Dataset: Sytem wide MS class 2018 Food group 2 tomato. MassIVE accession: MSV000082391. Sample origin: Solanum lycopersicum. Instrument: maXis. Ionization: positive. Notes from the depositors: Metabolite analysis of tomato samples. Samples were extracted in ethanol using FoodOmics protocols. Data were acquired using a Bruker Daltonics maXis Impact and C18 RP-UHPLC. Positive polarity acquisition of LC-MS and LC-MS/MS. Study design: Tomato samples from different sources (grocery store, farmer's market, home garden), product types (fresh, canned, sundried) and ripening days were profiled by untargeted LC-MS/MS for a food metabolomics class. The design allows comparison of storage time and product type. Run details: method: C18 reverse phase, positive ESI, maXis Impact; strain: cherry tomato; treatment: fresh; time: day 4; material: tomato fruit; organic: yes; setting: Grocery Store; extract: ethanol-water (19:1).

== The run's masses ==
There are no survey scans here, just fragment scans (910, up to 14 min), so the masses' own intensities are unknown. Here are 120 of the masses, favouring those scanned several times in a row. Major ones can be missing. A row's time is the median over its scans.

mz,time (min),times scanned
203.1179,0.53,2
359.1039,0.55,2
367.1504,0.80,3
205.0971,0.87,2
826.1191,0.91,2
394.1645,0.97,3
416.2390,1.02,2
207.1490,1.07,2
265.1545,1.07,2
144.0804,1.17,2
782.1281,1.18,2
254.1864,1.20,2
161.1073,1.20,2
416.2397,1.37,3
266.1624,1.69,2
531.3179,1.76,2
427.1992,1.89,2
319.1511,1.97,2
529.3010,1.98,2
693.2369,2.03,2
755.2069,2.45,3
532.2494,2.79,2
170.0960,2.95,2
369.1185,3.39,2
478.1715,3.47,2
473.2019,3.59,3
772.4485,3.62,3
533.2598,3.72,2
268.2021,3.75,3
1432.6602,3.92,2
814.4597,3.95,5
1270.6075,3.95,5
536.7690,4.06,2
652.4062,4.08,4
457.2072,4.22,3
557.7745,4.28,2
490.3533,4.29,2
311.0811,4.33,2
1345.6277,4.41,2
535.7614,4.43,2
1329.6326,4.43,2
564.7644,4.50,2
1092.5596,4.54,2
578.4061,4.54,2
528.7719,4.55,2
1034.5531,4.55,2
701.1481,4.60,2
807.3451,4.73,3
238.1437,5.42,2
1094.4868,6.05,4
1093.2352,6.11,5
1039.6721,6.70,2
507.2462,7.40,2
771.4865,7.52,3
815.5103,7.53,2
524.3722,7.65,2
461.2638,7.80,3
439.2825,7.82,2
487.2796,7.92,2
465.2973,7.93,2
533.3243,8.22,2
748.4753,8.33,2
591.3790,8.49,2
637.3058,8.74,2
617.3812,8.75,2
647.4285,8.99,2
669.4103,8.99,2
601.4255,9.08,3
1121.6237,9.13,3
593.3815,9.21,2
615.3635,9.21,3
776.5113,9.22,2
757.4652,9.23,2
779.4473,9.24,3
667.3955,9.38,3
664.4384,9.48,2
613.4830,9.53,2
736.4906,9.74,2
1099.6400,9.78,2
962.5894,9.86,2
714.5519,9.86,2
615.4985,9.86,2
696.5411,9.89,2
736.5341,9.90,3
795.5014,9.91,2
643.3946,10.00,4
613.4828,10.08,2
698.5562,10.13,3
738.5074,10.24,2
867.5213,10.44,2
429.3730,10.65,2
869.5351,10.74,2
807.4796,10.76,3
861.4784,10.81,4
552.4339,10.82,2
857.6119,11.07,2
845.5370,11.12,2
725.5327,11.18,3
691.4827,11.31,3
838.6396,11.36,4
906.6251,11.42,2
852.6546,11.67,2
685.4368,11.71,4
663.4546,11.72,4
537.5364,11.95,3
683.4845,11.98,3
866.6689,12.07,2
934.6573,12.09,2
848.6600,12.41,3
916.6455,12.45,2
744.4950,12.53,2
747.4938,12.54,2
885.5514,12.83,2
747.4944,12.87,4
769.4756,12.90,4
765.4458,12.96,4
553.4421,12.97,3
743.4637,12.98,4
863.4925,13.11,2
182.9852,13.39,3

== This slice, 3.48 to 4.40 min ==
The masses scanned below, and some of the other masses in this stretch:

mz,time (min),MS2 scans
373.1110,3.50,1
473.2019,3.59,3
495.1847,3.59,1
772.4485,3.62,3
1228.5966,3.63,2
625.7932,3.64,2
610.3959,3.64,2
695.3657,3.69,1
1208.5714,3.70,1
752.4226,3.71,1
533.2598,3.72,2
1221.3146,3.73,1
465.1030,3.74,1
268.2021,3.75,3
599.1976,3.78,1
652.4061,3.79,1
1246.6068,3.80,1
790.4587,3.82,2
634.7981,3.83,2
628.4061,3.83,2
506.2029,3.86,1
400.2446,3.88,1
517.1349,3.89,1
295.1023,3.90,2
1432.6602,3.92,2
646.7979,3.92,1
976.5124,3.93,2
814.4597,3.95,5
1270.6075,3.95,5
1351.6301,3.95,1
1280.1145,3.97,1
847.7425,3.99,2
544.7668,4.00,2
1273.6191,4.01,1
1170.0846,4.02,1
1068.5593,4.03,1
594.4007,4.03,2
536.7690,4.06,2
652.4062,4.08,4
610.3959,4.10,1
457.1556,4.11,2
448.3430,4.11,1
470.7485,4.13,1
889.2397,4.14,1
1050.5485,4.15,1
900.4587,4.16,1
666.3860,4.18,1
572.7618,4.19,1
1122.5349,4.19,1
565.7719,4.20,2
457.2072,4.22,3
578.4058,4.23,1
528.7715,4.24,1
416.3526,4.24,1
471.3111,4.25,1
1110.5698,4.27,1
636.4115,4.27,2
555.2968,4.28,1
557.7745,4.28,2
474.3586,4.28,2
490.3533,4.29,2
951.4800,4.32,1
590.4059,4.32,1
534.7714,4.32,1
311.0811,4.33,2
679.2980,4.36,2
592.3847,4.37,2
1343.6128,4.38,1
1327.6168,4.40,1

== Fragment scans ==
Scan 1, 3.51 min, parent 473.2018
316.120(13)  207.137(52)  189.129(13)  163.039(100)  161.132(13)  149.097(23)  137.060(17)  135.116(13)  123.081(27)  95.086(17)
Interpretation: Tentative composition C22H33O11+. A better scan would help confirm this.
Peak formulas, by exact mass: 95.086 = C7H11+; 123.081 = C8H11O+; 135.116 = C10H15+; 137.060 = C8H9O2+; 149.097 = C10H13O+; 161.132 = C12H17+; 163.039 = C9H7O3+; 207.137 = C13H19O2+

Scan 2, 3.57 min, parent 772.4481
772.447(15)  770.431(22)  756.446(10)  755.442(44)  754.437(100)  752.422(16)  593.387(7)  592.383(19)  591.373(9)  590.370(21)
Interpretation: Tentative composition C39H66NO14+.
Peak formulas, by exact mass: 590.370 = C33H52NO8+; 592.383 = C33H54NO8+; 754.437 = C39H64NO13+ loss of H2O; 772.447 = C39H66NO14+ (precursor)

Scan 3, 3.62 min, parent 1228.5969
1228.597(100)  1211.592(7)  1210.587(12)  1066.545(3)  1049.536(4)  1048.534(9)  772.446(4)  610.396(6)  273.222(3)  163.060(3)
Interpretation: Likely formula C56H93NO28 ([M+H]+, ion C56H94NO28+). Likely class: Steroids and steroid derivatives.
Possible structures for C56H93NO28 [M+H]+ (probability): CC1C2NCC(COC3OC(CO)C(O)C(O)C3O)CC2(O)OC2CC3C4CCC5CC(OC6OC(CO)C(OC7OC(CO)C(O)C(OC8OCC(O)C(O)C8O)C7OC7OC(CO)C(O)C(O)C7O)C(O)C6O)CCC5(C)C4CCC3(C)C21 0.07; CC1C2C(CC3C4CCC5CC(OC6OC(CO)C(OC7OC(CO)C(O)C(OC8OCC(O)C(O)C8O)C7OC7OC(CO)C(O)C(O)C7O)C(O)C6O)CCC5(C)C4CCC32C)OC12NCC(COC1OC(CO)C(O)C(O)C1O)CC2O (in silico) 0.03; other 0.90
Peak formulas, by exact mass: 163.060 = C6H11O5+; 273.222 = C19H29O+; 772.446 = C39H66NO14+; 1048.534 = C50H82NO22+; 1049.536 = C47H85O25+; 1066.545 = C50H84NO23+; 1210.587 = C56H92NO27+ loss of H2O; 1211.592 = C56H93NO27+•; 1228.597 = C56H94NO28+ (precursor)

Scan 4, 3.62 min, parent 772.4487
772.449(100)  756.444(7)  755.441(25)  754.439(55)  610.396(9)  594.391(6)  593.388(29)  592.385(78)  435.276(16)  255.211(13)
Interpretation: Likely formula C39H65NO14 ([M+H]+, ion C39H66NO14+). Likely class: Steroids and steroid derivatives.
Peak formulas, by exact mass: 255.211 = C19H27+; 592.385 = C33H54NO8+; 610.396 = C33H56NO9+; 754.439 = C39H64NO13+ loss of H2O; 772.449 = C39H66NO14+ (precursor)

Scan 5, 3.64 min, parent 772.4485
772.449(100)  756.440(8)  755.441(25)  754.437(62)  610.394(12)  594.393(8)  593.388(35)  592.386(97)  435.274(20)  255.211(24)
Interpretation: Likely formula C39H65NO14 ([M+H]+, ion C39H66NO14+). Likely class: Steroids and steroid derivatives.
Peak formulas, by exact mass: 255.211 = C19H27+; 435.274 = C25H39O6+; 592.386 = C33H54NO8+; 610.394 = C33H56NO9+; 754.437 = C39H64NO13+ loss of H2O; 772.449 = C39H66NO14+ (precursor)

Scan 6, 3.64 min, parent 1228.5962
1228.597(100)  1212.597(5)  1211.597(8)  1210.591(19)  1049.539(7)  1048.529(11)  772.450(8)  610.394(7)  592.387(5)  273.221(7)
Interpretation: Likely formula C56H93NO28 ([M+H]+, ion C56H94NO28+). Likely class: Steroids and steroid derivatives.
Possible structures for C56H93NO28 [M+H]+ (probability): CC1C2NCC(COC3OC(CO)C(O)C(O)C3O)CC2(O)OC2CC3C4CCC5CC(OC6OC(CO)C(OC7OC(CO)C(O)C(OC8OCC(O)C(O)C8O)C7OC7OC(CO)C(O)C(O)C7O)C(O)C6O)CCC5(C)C4CCC3(C)C21 0.07; CC1C2C(CC3C4CCC5CC(OC6OC(CO)C(OC7OC(CO)C(O)C(OC8OCC(O)C(O)C8O)C7OC7OC(CO)C(O)C(O)C7O)C(O)C6O)CCC5(C)C4CCC32C)OC12NCC(COC1OC(CO)C(O)C(O)C1O)CC2O (in silico) 0.03; other 0.90
Peak formulas, by exact mass: 273.221 = C19H29O+; 772.450 = C39H66NO14+; 1049.539 = C47H85O25+; 1228.597 = C56H94NO28+ (precursor)

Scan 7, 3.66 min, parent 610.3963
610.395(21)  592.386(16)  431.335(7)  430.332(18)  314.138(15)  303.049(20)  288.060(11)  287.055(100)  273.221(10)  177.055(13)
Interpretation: Likely formula C33H55NO9 ([M+H]+, ion C33H56NO9+). Likely class: Steroids and steroid derivatives. A better scan would help confirm this.
Possible structures for C33H55NO9 [M+H]+ (probability): CC1C2C(CC3C4CCC5CC(OC6OC(CO)C(O)C(O)C6O)CCC5(C)C4CCC32C)OC12NCC(CO)CC2O (in silico) 0.15; CC1C2C(CC3C4CCC5CC(O)CCC5(C)C4CCC32C)OC12NCC(CO)CC2OC1OC(CO)C(O)C(O)C1O (in silico) 0.04; other 0.81
Peak formulas, by exact mass: 177.055 = C10H9O3+; 273.221 = C19H29O+; 287.055 = C15H11O6+; 303.049 = C15H11O7+; 314.138 = C18H20NO4+; 430.332 = C27H44NO3+; 592.386 = C33H54NO8+ loss of H2O; 610.395 = C33H56NO9+ (precursor)

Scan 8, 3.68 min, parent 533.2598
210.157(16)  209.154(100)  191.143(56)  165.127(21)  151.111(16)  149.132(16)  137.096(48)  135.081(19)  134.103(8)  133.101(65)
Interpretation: [M+H]+ of C25H40O12; a weak lead is CC1=CC(=O)CC(C)(C)C1C=CC(C)OC1OC(CO)C(O)C(O)C1OC1OC(CO)C(O)C(O)C1O or something close to it. Likely class: Fatty Acyls.
Possible structures for C25H40O12 [M+H]+ (probability): CC1=CC(=O)CC(C)(C)C1C=CC(C)OC1OC(CO)C(O)C(O)C1OC1OC(CO)C(O)C(O)C1O 0.12; CC1=CC(=O)CC(C)(C)C1C=CC(C)OC1OC(COC2OC(CO)C(O)C(O)C2O)C(O)C(O)C1O 0.11; other 0.77
Peak formulas, by exact mass: 133.101 = C10H13+; 135.081 = C9H11O+; 137.096 = C9H13O+; 149.132 = C11H17+; 151.111 = C10H15O+; 165.127 = C11H17O+; 191.143 = C13H19O+; 209.154 = C13H21O2+

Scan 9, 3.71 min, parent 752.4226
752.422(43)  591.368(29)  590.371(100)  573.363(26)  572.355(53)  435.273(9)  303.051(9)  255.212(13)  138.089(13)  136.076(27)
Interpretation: Losses from the precursor: C6H10O5 to 590.371. By mass alone: 136.076 C8H10NO+. Often a marker: 136.076 (tyrosine immonium); isomers are possible.

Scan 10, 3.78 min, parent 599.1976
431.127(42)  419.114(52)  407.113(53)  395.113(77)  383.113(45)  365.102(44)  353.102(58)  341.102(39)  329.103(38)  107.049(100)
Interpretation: Likely Phloretin + C-Hex, C-Hex, O=C(CCc1ccc(O)cc1)c1c(O)c(C2OC(CO)C(O)C(O)C2O)c(O)c(C2OC(CO)C(O)C(O)C2O)c1O (C27H34O15, [M+H]+). Likely class: Linear 1,3-diarylpropanoids.
Possible structures for C27H34O15 [M+H]+ (probability): Phloretin + C-Hex, C-Hex, O=C(CCc1ccc(O)cc1)c1c(O)c(C2OC(CO)C(O)C(O)C2O)c(O)c(C2OC(CO)C(O)C(O)C2O)c1O 0.76; O=C(CCc1cc(C2OC(CO)C(O)C(O)C2O)c(O)c(C2OC(CO)C(O)C(O)C2O)c1)c1c(O)cc(O)cc1O 0.04; other 0.20
Peak formulas, by exact mass: 107.049 = C7H7O+ hydroxybenzyl; 329.103 = C18H17O6+; 341.102 = C19H17O6+; 419.114 = C24H19O7+

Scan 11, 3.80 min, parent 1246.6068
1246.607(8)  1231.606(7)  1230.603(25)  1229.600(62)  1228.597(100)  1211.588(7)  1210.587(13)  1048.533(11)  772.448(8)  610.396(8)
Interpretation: Tentative composition C56H96NO29+. This ion alone may not settle the call.
Peak formulas, by exact mass: 772.448 = C39H66NO14+; 1210.587 = C56H92NO27+ loss of 2 H2O; 1228.597 = C56H94NO28+ loss of H2O; 1229.600 = C56H95NO28+•; 1246.607 = C56H96NO29+ (precursor)

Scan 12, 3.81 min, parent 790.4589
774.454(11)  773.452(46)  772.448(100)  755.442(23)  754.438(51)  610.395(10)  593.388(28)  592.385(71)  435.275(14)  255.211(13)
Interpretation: Losses from the precursor: H2O to 772.448, 2 H2O to 754.438.

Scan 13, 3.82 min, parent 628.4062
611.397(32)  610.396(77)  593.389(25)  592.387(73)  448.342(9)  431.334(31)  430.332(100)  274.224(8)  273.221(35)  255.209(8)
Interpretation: Losses from the precursor: H2O to 610.396.

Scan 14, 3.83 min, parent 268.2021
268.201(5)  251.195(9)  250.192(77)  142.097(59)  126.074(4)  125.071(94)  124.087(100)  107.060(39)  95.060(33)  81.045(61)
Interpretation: Tentatively CCCCCCCC(=O)NC(CO)Cc1cnc[nH]1 (C14H25N3O2, [M+H]+). Likely class: Fatty Acyls.
Possible structures for C14H25N3O2 [M+H]+ (probability): CCCCCCCC(=O)NC(CO)Cc1cnc[nH]1 0.64; other 0.36
Peak formulas, by exact mass: 81.045 = C4H5N2+; 95.060 = C5H7N2+; 107.060 = C6H7N2+; 124.087 = C6H10N3+; 125.071 = C6H9N2O+; 142.097 = C6H12N3O+; 250.192 = C14H24N3O+ loss of H2O; 268.201 = C14H26N3O2+ (precursor)

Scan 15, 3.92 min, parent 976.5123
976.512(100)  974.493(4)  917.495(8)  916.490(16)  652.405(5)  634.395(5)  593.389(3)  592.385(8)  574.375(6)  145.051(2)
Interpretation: Losses from the precursor: C2H4O2 to 916.490, C12H20O10 to 652.405. By mass alone: 145.051 C7H5N4+.

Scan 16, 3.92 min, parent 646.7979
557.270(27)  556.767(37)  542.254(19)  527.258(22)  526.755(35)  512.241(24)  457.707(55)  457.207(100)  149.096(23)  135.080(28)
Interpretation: By mass alone: 149.096 C10H13O+, 135.080 C9H11O+.

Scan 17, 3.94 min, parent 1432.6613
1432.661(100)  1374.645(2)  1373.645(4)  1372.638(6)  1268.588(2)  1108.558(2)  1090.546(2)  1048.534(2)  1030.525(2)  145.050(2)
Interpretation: Losses from the precursor: C2H4O2 to 1372.638, C12H20O10 to 1108.558. By mass alone: 145.050 C6H9O4+.

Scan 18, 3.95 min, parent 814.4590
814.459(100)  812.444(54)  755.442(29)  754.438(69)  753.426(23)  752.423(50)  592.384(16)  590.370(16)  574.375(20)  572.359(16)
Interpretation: Losses from the precursor: C2H4O2 to 754.438.

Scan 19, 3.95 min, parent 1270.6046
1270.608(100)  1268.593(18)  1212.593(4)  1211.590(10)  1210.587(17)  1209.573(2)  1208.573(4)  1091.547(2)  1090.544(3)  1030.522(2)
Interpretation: Likely formula C58H95NO29 ([M+H]+, ion C58H96NO29+). Likely class: Steroids and steroid derivatives.
Possible structures for C58H95NO29 [M+H]+ (probability): Esculeoside A, CC(=O)OC1CC(COC2OC(CO)C(O)C(O)C2O)CNC12OC1CC3C4CCC5CC(OC6OC(CO)C(OC7OC(CO)C(O)C(OC8OCC(O)C(O)C8O)C7OC7OC(CO)C(O)C(O)C7O)C(O)C6O)CCC5(C)C4CCC3(C)C1C2C 0.47; CC(=O)OC1C(OC2OC(CO)C(O)C(O)C2O)C(C)CNC12OC1CC3C4CCC5CC(OC6OC(CO)C(OC7OC(CO)C(O)C(OC8OCC(O)C(O)C8O)C7OC7OC(CO)C(O)C(O)C7O)C(O)C6O)CCC5(C)C4CCC3(C)C1C2C 0.09; CC(=O)OC1CC(COC2OC(CO)C(O)C(O)C2O)CNC12OC1CC3C4CCC5CC(OC6OC(CO)C(OC7OC(CO)C(OC8OCC(O)C(O)C8O)C(O)C7OC7OC(CO)C(O)C(O)C7O)C(O)C6O)CCC5(C)C4CCC3(C)C1C2C 0.09; CC(=O)OC1CC(COC2OC(CO)C(O)C(O)C2O)CNC12OC1CC3C4CCC5CC(OC6OC(CO)C(OC7OC(CO)C(O)C(O)C7OC7OC(CO)C(O)C(OC8OCC(O)C(O)C8O)C7O)C(O)C6O)CCC5(C)C4CCC3(C)C1C2C 0.06; other 0.29
Peak formulas, by exact mass: 1030.522 = C50H80NO21+; 1090.544 = C52H84NO23+; 1091.547 = C49H87O26+; 1208.573 = C56H90NO27+ loss of C2H6O2; 1209.573 = C56H91NO27+•; 1210.587 = C56H92NO27+ loss of C2H4O2; 1211.590 = C56H93NO27+•; 1270.608 = C58H96NO29+ (precursor)

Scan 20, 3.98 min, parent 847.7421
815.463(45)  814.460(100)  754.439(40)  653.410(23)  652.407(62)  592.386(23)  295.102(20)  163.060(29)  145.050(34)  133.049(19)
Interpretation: By mass alone: 163.060 C6H11O5+, 145.050 C6H9O4+, 133.049 C5H9O4+. Often a marker: 163.060 (hexose oxonium); isomers are possible.

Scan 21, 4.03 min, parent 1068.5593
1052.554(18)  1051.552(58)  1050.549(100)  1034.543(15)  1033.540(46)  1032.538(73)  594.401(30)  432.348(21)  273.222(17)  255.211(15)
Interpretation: Tentative composition C50H86NO23+.
Peak formulas, by exact mass: 255.211 = C19H27+; 273.222 = C19H29O+; 432.348 = C27H46NO3+; 594.401 = C33H56NO8+; 1032.538 = C50H82NO21+ loss of 2 H2O; 1033.540 = C50H83NO21+•; 1050.549 = C50H84NO22+ loss of H2O; 1051.552 = C50H85NO22+•

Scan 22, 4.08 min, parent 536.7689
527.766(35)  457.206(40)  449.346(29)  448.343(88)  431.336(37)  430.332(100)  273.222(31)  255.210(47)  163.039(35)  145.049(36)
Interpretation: No annotation.

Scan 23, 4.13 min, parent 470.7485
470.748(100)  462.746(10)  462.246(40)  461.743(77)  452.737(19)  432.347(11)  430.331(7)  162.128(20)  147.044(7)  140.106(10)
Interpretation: Losses from the precursor: H2O to 452.737. By mass alone: 162.128 C11H16N+.

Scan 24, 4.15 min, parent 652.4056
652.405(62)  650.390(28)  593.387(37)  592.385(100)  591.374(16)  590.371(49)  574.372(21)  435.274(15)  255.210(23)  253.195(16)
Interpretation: Likely formula C35H57NO10 ([M+H]+, ion C35H58NO10+). A better scan would help confirm this.
Possible structures for C35H57NO10 [M+H]+ (probability): CC(=O)OC1CC(CO)CNC12OC1CC3C4CCC5CC(OC6OC(CO)C(O)C(O)C6O)CCC5(C)C4CCC3(C)C1C2C (in silico) 0.15; other 0.85
Peak formulas, by exact mass: 253.195 = C19H25+; 255.210 = C19H27+; 435.274 = C25H39O6+; 574.372 = C33H52NO7+ loss of C2H6O3; 590.371 = C33H52NO8+ loss of C2H6O2; 592.385 = C33H54NO8+ loss of C2H4O2; 652.405 = C35H58NO10+ (precursor)

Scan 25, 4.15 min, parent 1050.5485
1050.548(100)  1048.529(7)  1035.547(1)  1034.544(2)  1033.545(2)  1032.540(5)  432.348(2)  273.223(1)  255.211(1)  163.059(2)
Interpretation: Likely formula C50H83NO22 ([M+H]+, ion C50H84NO22+). Likely class: Steroids and steroid derivatives.
Possible structures for C50H83NO22 [M+H]+ (probability): Lycoperoside H, CC1CNC2C(C)C3C(CC4C5CCC6CC(OC7OC(CO)C(OC8OC(CO)C(O)C(OC9OCC(O)C(O)C9O)C8OC8OC(CO)C(O)C(O)C8O)C(O)C7O)CCC6(C)C5CCC43C)OC2(O)C1 0.14; CC1CNC2(OC3CC4C5CCC6CC(OC7OC(CO)C(OC8OC(CO)C(O)C(OC9OCC(O)C(O)C9O)C8OC8OC(CO)C(O)C(O)C8O)C(O)C7O)CCC6(C)C5CCC4(C)C3C2C)C(O)C1 (in silico) 0.12; other 0.74
Peak formulas, by exact mass: 163.059 = C6H11O5+; 255.211 = C19H27+; 432.348 = C27H46NO3+; 1032.540 = C50H82NO21+ loss of H2O; 1050.548 = C50H84NO22+ (precursor)

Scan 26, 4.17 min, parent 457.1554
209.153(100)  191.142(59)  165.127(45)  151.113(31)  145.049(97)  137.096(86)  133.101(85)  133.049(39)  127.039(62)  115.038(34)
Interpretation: Tentative composition C17H29O14+. A better scan would help confirm this.
Peak formulas, by exact mass: 127.039 = C6H7O3+; 133.049 = C5H9O4+; 133.101 = C10H13+; 137.096 = C9H13O+; 145.049 = C6H9O4+; 151.113 = C10H15O+; 165.127 = C11H17O+; 191.142 = C13H19O+; 209.153 = C13H21O2+

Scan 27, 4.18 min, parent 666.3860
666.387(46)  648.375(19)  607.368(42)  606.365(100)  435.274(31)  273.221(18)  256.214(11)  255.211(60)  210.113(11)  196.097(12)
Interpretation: Tentative composition C35H56NO11+.
Possible structures for C35H55NO11 [M+H]+ (probability): CC(=O)OC1CC(C(=O)O)CNC12OC1CC3C4CCC5CC(OC6OC(CO)C(O)C(O)C6O)CCC5(C)C4CCC3(C)C1C2C (in silico) 0.11; other 0.89
Peak formulas, by exact mass: 196.097 = C10H14NO3+; 210.113 = C11H16NO3+; 255.211 = C19H27+; 273.221 = C19H29O+; 435.274 = C25H39O6+; 606.365 = C33H52NO9+ loss of C2H4O2; 648.375 = C35H54NO10+ loss of H2O; 666.387 = C35H56NO11+ (precursor)

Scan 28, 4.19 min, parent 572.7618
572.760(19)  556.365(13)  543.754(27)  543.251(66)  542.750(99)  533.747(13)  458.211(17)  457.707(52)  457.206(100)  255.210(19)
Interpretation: Losses from the precursor: CH2O to 542.750.

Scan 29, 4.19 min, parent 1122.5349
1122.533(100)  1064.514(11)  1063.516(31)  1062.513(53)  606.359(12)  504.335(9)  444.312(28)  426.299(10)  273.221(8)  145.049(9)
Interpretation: Tentative composition C52H84NO25+.
Peak formulas, by exact mass: 145.049 = C6H9O4+; 273.221 = C19H29O+; 426.299 = C27H40NO3+; 444.312 = C27H42NO4+; 1062.513 = C50H80NO23+ loss of C2H4O2; 1063.516 = C50H81NO23+•; 1122.533 = C52H84NO25+ (precursor)

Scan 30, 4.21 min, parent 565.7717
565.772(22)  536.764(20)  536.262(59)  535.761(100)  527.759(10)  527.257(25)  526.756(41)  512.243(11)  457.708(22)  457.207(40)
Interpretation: Losses from the precursor: CH2O to 535.761.

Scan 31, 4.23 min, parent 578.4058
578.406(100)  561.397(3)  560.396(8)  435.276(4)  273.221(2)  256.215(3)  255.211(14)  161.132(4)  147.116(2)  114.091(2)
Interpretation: [M+H]+ of C33H55NO7; probably CC1CCC2(NC1)OC1CC3C4CCC5CC(OC6OC(CO)C(O)C(O)C6O)CCC5(C)C4CCC3(C)C1C2C or a near isomer. Likely class: Steroids and steroid derivatives.
Peak formulas, by exact mass: 114.091 = C6H12NO+; 147.116 = C11H15+; 161.132 = C12H17+; 255.211 = C19H27+; 273.221 = C19H29O+; 560.396 = C33H54NO6+ loss of H2O; 578.406 = C33H56NO7+ (precursor)

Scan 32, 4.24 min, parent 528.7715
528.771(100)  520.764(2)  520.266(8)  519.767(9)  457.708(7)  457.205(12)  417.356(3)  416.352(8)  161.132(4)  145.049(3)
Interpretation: By mass alone: 161.132 C12H17+, 145.049 C6H9O4+.

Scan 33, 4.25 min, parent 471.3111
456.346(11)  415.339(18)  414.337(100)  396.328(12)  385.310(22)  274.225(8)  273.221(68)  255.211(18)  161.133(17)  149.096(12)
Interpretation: Losses from the precursor: C3H2O3 to 385.310. By mass alone: 161.133 C12H17+, 149.096 C10H13O+.

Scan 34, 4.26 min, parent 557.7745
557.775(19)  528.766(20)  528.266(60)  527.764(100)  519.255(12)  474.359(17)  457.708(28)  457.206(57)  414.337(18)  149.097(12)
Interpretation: Losses from the precursor: CH2O to 527.764. By mass alone: 149.097 C10H13O+.

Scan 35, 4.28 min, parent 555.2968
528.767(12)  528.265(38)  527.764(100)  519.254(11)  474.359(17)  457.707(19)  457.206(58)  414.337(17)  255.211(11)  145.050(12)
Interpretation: By mass alone: 145.050 C6H9O4+.

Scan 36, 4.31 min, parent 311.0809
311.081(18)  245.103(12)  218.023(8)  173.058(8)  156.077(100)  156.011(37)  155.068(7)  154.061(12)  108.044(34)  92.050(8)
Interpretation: Likely Sulfadimethoxine, COc1cc(NS(=O)(=O)c2ccc(N)cc2)nc(OC)n1 (C12H14N4O4S, [M+H]+). Likely class: Benzene and substituted derivatives.
Possible structures for C12H14N4O4S [M+H]+ (probability): Sulfadimethoxine, COc1cc(NS(=O)(=O)c2ccc(N)cc2)nc(OC)n1 0.79; sulphamoprine, COc1cc(OC)nc(NS(=O)(=O)c2ccc(N)cc2)n1 0.09; Sulfadoxine, COc1ncnc(NS(=O)(=O)c2ccc(N)cc2)c1OC 0.05; other 0.07
Peak formulas, by exact mass: 92.050 = C6H6N+ (piece *c1ccc(N)cc1); 108.044 = C6H6NO+; 154.061 = C6H8N3O2+ (piece *Nc1cc(OC)nc(OC)n1); 156.011 = C6H6NO2S+ (piece *S(=O)(=O)c1ccc(N)cc1); 156.077 = C6H10N3O2+ (piece *Nc1cc(OC)nc(OC)n1); 218.023 = C6H8N3O4S+ (piece *S(=O)(=O)Nc1cc(OC)nc(OC)n1); 245.103 = C12H13N4O2+ loss of H2O2S; 311.081 = C12H15N4O4S+ (precursor)

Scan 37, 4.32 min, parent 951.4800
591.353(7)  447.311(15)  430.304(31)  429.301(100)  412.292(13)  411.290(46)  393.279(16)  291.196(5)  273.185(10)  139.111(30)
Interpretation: Likely formula C45H74O21 ([M+H]+, ion C45H75O21+). Likely class: Steroids and steroid derivatives.
Peak formulas, by exact mass: 139.111 = C9H15O+; 273.185 = C18H25O2+; 291.196 = C18H27O3+; 393.279 = C27H37O2+; 411.290 = C27H39O3+; 429.301 = C27H41O4+; 447.311 = C27H43O5+; 591.353 = C33H51O9+

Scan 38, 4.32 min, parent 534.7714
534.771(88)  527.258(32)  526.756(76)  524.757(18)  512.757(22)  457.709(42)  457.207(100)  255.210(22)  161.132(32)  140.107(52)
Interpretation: By mass alone: 161.132 C12H17+, 140.107 C8H14NO+.

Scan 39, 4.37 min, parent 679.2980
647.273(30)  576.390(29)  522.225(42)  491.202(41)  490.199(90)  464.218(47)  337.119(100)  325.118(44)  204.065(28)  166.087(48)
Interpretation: Tentatively Hv-NCC-1, COC(=O)C1C(=O)c2c([nH]c(Cc3[nH]c(C=O)c(C)c3CCO)c2C)C1c1[nH]c(CC2NC(=O)C(C(O)CO)=C2C)c(C)c1CCC(=O)O (C35H42N4O10, [M+H]+). Likely class: Tetrapyrroles and derivatives.
Possible structures for C35H42N4O10 [M+H]+ (probability): Hv-NCC-1, COC(=O)C1C(=O)c2c([nH]c(Cc3[nH]c(C=O)c(C)c3CCO)c2C)C1c1[nH]c(CC2NC(=O)C(C(O)CO)=C2C)c(C)c1CCC(=O)O 0.67; other 0.33
Peak formulas, by exact mass: 166.087 = C9H12NO2+; 204.065 = C11H10NO3+; 325.118 = C18H17N2O4+; 337.119 = C19H17N2O4+; 464.218 = C26H30N3O5+; 490.199 = C32H28NO4+; 647.273 = C34H39N4O9+ loss of CH4O

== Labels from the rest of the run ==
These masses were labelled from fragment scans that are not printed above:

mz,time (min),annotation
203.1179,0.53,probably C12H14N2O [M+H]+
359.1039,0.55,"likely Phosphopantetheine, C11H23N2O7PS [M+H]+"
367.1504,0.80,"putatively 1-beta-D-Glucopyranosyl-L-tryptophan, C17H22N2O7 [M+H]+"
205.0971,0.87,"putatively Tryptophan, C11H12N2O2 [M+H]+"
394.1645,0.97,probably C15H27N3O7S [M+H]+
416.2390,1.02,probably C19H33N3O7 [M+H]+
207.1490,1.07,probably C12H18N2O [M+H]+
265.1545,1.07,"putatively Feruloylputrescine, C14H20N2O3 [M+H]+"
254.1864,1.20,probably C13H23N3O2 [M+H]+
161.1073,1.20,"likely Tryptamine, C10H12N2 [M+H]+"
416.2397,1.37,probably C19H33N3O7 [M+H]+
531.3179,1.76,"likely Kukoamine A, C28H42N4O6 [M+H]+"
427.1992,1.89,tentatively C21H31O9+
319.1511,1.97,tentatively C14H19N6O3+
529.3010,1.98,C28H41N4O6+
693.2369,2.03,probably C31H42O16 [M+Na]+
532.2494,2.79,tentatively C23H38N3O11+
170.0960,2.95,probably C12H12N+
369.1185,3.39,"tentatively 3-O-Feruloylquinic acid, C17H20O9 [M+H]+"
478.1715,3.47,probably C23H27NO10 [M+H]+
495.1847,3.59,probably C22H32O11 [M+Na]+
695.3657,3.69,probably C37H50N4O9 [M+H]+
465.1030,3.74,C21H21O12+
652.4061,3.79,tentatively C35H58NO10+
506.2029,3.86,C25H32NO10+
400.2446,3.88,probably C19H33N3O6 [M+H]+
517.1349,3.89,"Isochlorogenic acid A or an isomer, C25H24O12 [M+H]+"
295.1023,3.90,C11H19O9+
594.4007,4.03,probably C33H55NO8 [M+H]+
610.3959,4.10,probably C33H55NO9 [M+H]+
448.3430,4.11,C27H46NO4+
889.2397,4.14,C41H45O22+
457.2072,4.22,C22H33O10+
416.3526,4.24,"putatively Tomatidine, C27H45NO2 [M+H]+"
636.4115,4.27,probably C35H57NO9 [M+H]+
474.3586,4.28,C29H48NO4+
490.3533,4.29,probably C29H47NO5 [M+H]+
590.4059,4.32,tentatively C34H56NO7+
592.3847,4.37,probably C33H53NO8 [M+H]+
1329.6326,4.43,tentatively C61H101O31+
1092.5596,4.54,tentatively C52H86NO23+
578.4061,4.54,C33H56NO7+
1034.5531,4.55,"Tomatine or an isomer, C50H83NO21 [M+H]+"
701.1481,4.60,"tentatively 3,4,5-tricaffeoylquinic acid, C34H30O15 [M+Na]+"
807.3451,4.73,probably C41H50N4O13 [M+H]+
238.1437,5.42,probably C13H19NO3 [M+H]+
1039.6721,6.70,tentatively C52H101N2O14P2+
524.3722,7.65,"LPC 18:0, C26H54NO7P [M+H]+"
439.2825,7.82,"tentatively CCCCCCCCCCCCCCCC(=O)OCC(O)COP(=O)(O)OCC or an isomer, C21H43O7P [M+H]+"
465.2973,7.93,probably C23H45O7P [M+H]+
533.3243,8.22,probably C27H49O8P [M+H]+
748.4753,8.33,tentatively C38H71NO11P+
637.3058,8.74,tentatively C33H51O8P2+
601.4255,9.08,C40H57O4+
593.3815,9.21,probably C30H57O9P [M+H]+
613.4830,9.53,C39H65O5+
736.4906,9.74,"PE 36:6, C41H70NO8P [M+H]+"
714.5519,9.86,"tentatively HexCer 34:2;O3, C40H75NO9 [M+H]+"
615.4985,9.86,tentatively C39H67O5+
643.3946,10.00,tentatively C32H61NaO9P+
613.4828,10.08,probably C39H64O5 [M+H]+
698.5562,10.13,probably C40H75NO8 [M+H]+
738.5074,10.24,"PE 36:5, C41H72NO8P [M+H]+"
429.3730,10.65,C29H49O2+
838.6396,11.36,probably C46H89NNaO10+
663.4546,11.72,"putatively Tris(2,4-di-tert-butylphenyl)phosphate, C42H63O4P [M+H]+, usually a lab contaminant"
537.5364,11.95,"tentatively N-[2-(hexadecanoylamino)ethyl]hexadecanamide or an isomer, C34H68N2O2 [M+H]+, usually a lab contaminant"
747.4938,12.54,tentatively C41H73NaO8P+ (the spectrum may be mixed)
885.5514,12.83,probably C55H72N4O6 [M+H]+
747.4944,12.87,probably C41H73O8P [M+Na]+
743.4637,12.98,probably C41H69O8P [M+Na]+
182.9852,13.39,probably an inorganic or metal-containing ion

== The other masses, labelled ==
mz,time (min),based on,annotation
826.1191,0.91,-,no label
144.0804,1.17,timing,probably [M+H-NH3]+ of the molecule that gives 161.1073 (likely Tryptamine)
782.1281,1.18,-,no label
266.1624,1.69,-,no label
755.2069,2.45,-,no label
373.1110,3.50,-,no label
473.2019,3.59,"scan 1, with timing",probably [M+H]+ of the molecule that gives 495.1847 (C22H32O11)
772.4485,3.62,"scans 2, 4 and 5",probably C39H65NO14 [M+H]+
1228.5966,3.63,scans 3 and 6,probably C56H93NO28 [M+H]+
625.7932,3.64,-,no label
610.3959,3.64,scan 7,probably C33H55NO9 [M+H]+
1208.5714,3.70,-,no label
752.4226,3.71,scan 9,no label
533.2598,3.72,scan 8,"tentatively CC1=CC(=O)CC(C)(C)C1C=CC(C)OC1OC(CO)C(O)C(O)C1OC1OC(CO)C(O)C(O)C1O or an isomer, C25H40O12 [M+H]+"
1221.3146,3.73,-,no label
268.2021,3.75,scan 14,"tentatively CCCCCCCC(=O)NC(CO)Cc1cnc[nH]1, C14H25N3O2 [M+H]+"
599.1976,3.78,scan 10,"likely Phloretin + C-Hex, C-Hex, C27H34O15 [M+H]+"
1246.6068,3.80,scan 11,tentatively C56H96NO29+
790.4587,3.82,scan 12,no label
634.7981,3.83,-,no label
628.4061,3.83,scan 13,no label
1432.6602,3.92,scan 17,no label
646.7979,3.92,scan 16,no label
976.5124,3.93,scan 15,no label
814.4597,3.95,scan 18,no label
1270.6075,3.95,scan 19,probably C58H95NO29 [M+H]+
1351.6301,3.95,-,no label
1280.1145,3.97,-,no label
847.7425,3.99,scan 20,no label
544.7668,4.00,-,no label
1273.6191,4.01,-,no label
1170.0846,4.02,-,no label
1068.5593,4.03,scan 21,tentatively C50H86NO23+
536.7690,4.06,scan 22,no label
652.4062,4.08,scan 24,probably C35H57NO10 [M+H]+
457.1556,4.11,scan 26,tentatively C17H29O14+
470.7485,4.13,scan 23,no label
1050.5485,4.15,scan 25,probably C50H83NO22 [M+H]+
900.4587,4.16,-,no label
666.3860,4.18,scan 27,tentatively C35H56NO11+
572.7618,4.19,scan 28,no label
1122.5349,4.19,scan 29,tentatively C52H84NO25+
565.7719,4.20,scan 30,no label
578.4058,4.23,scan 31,"likely CC1CCC2(NC1)OC1CC3C4CCC5CC(OC6OC(CO)C(O)C(O)C6O)CCC5(C)C4CCC3(C)C1C2C or an isomer, C33H55NO7 [M+H]+"
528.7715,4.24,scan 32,no label
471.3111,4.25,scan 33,no label
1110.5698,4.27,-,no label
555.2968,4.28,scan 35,no label
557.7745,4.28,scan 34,no label
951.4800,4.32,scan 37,probably C45H74O21 [M+H]+
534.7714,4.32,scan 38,no label
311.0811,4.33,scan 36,"likely Sulfadimethoxine, C12H14N4O4S [M+H]+, often an added standard"
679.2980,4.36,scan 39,"tentatively Hv-NCC-1, C35H42N4O10 [M+H]+"
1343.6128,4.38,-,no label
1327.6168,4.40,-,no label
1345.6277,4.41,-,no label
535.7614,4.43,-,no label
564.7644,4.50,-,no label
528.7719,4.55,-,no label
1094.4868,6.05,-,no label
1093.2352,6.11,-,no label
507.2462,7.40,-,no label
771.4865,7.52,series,"probably a PEG-type polymer or detergent, one of a series 44.026 Da apart in neutral mass"
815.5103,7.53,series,"probably a PEG-type polymer or detergent, one of a series 44.026 Da apart in neutral mass"
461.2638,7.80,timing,probably [M+Na]+ of the molecule that gives 439.2825 (tentatively CCCCCCCCCCCCCCCC(=O)OCC(O)COP(=O)(O)OCC or an isomer)
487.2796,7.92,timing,probably [M+Na]+ of the molecule that gives 465.2973 (C23H45O7P)
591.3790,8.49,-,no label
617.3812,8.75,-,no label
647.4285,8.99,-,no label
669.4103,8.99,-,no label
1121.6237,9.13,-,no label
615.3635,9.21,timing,probably [M+Na]+ of the molecule that gives 593.3815 (C30H57O9P)
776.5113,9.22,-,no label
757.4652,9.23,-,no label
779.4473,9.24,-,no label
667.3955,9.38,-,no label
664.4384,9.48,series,"probably a PEG-type polymer or detergent, one of a series 44.026 Da apart in neutral mass"
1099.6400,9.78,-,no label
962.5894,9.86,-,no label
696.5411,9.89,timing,probably [M+H-H2O]+ of the molecule that gives 714.5519 (tentatively HexCer 34:2;O3)
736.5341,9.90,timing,probably [M+Na]+ of the molecule that gives 714.5519 (tentatively HexCer 34:2;O3)
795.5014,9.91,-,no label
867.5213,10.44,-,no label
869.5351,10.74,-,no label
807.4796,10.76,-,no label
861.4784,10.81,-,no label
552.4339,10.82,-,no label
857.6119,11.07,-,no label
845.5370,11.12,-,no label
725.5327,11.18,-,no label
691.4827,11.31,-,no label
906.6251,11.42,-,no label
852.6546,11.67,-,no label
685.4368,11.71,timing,"probably [M+Na]+ of the molecule that gives 663.4546 (putatively Tris(2,4-di-tert-butylphenyl)phosphate), usually a lab contaminant"
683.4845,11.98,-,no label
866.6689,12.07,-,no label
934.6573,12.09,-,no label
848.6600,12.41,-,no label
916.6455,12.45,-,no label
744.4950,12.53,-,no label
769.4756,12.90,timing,probably [M+2Na-H]+ of the molecule that gives 747.4944 (C41H73O8P)
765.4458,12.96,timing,probably [M+2Na-H]+ of the molecule that gives 743.4637 (C41H69O8P)
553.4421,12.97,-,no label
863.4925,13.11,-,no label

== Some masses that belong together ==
- At 1.20 min, 2 masses probably come from one molecule, likely Tryptamine (C10H12N2): 161.1073 [M+H]+ and 144.0804 [M+H-NH3]+.
- At 3.59 min, 2 masses probably come from one molecule, C22H32O11: 495.1847 [M+Na]+ and 473.2019 [M+H]+.
- At 7.82 min, 2 masses probably come from one molecule, tentatively CCCCCCCCCCCCCCCC(=O)OCC(O)COP(=O)(O)OCC or an isomer (C21H43O7P): 439.2825 [M+H]+ and 461.2638 [M+Na]+.
- At 7.93 min, 2 masses probably come from one molecule, C23H45O7P: 465.2973 [M+H]+ and 487.2796 [M+Na]+.
- At 9.21 min, 2 masses probably come from one molecule, C30H57O9P: 593.3815 [M+H]+ and 615.3635 [M+Na]+.
- At 9.86 min, 3 masses probably come from one molecule, tentatively HexCer 34:2;O3 (C40H75NO9): 714.5519 [M+H]+, 736.5341 [M+Na]+ and 696.5411 [M+H-H2O]+.
- At 11.72 min, 2 masses probably come from one molecule, putatively Tris(2,4-di-tert-butylphenyl)phosphate (C42H63O4P), usually a lab contaminant: 663.4546 [M+H]+ and 685.4368 [M+Na]+.
- At 12.87 min, 2 masses probably come from one molecule, C41H73O8P: 747.4944 [M+Na]+ and 769.4756 [M+2Na-H]+.
- At 12.98 min, 2 masses probably come from one molecule, C41H69O8P: 743.4637 [M+Na]+ and 765.4458 [M+2Na-H]+.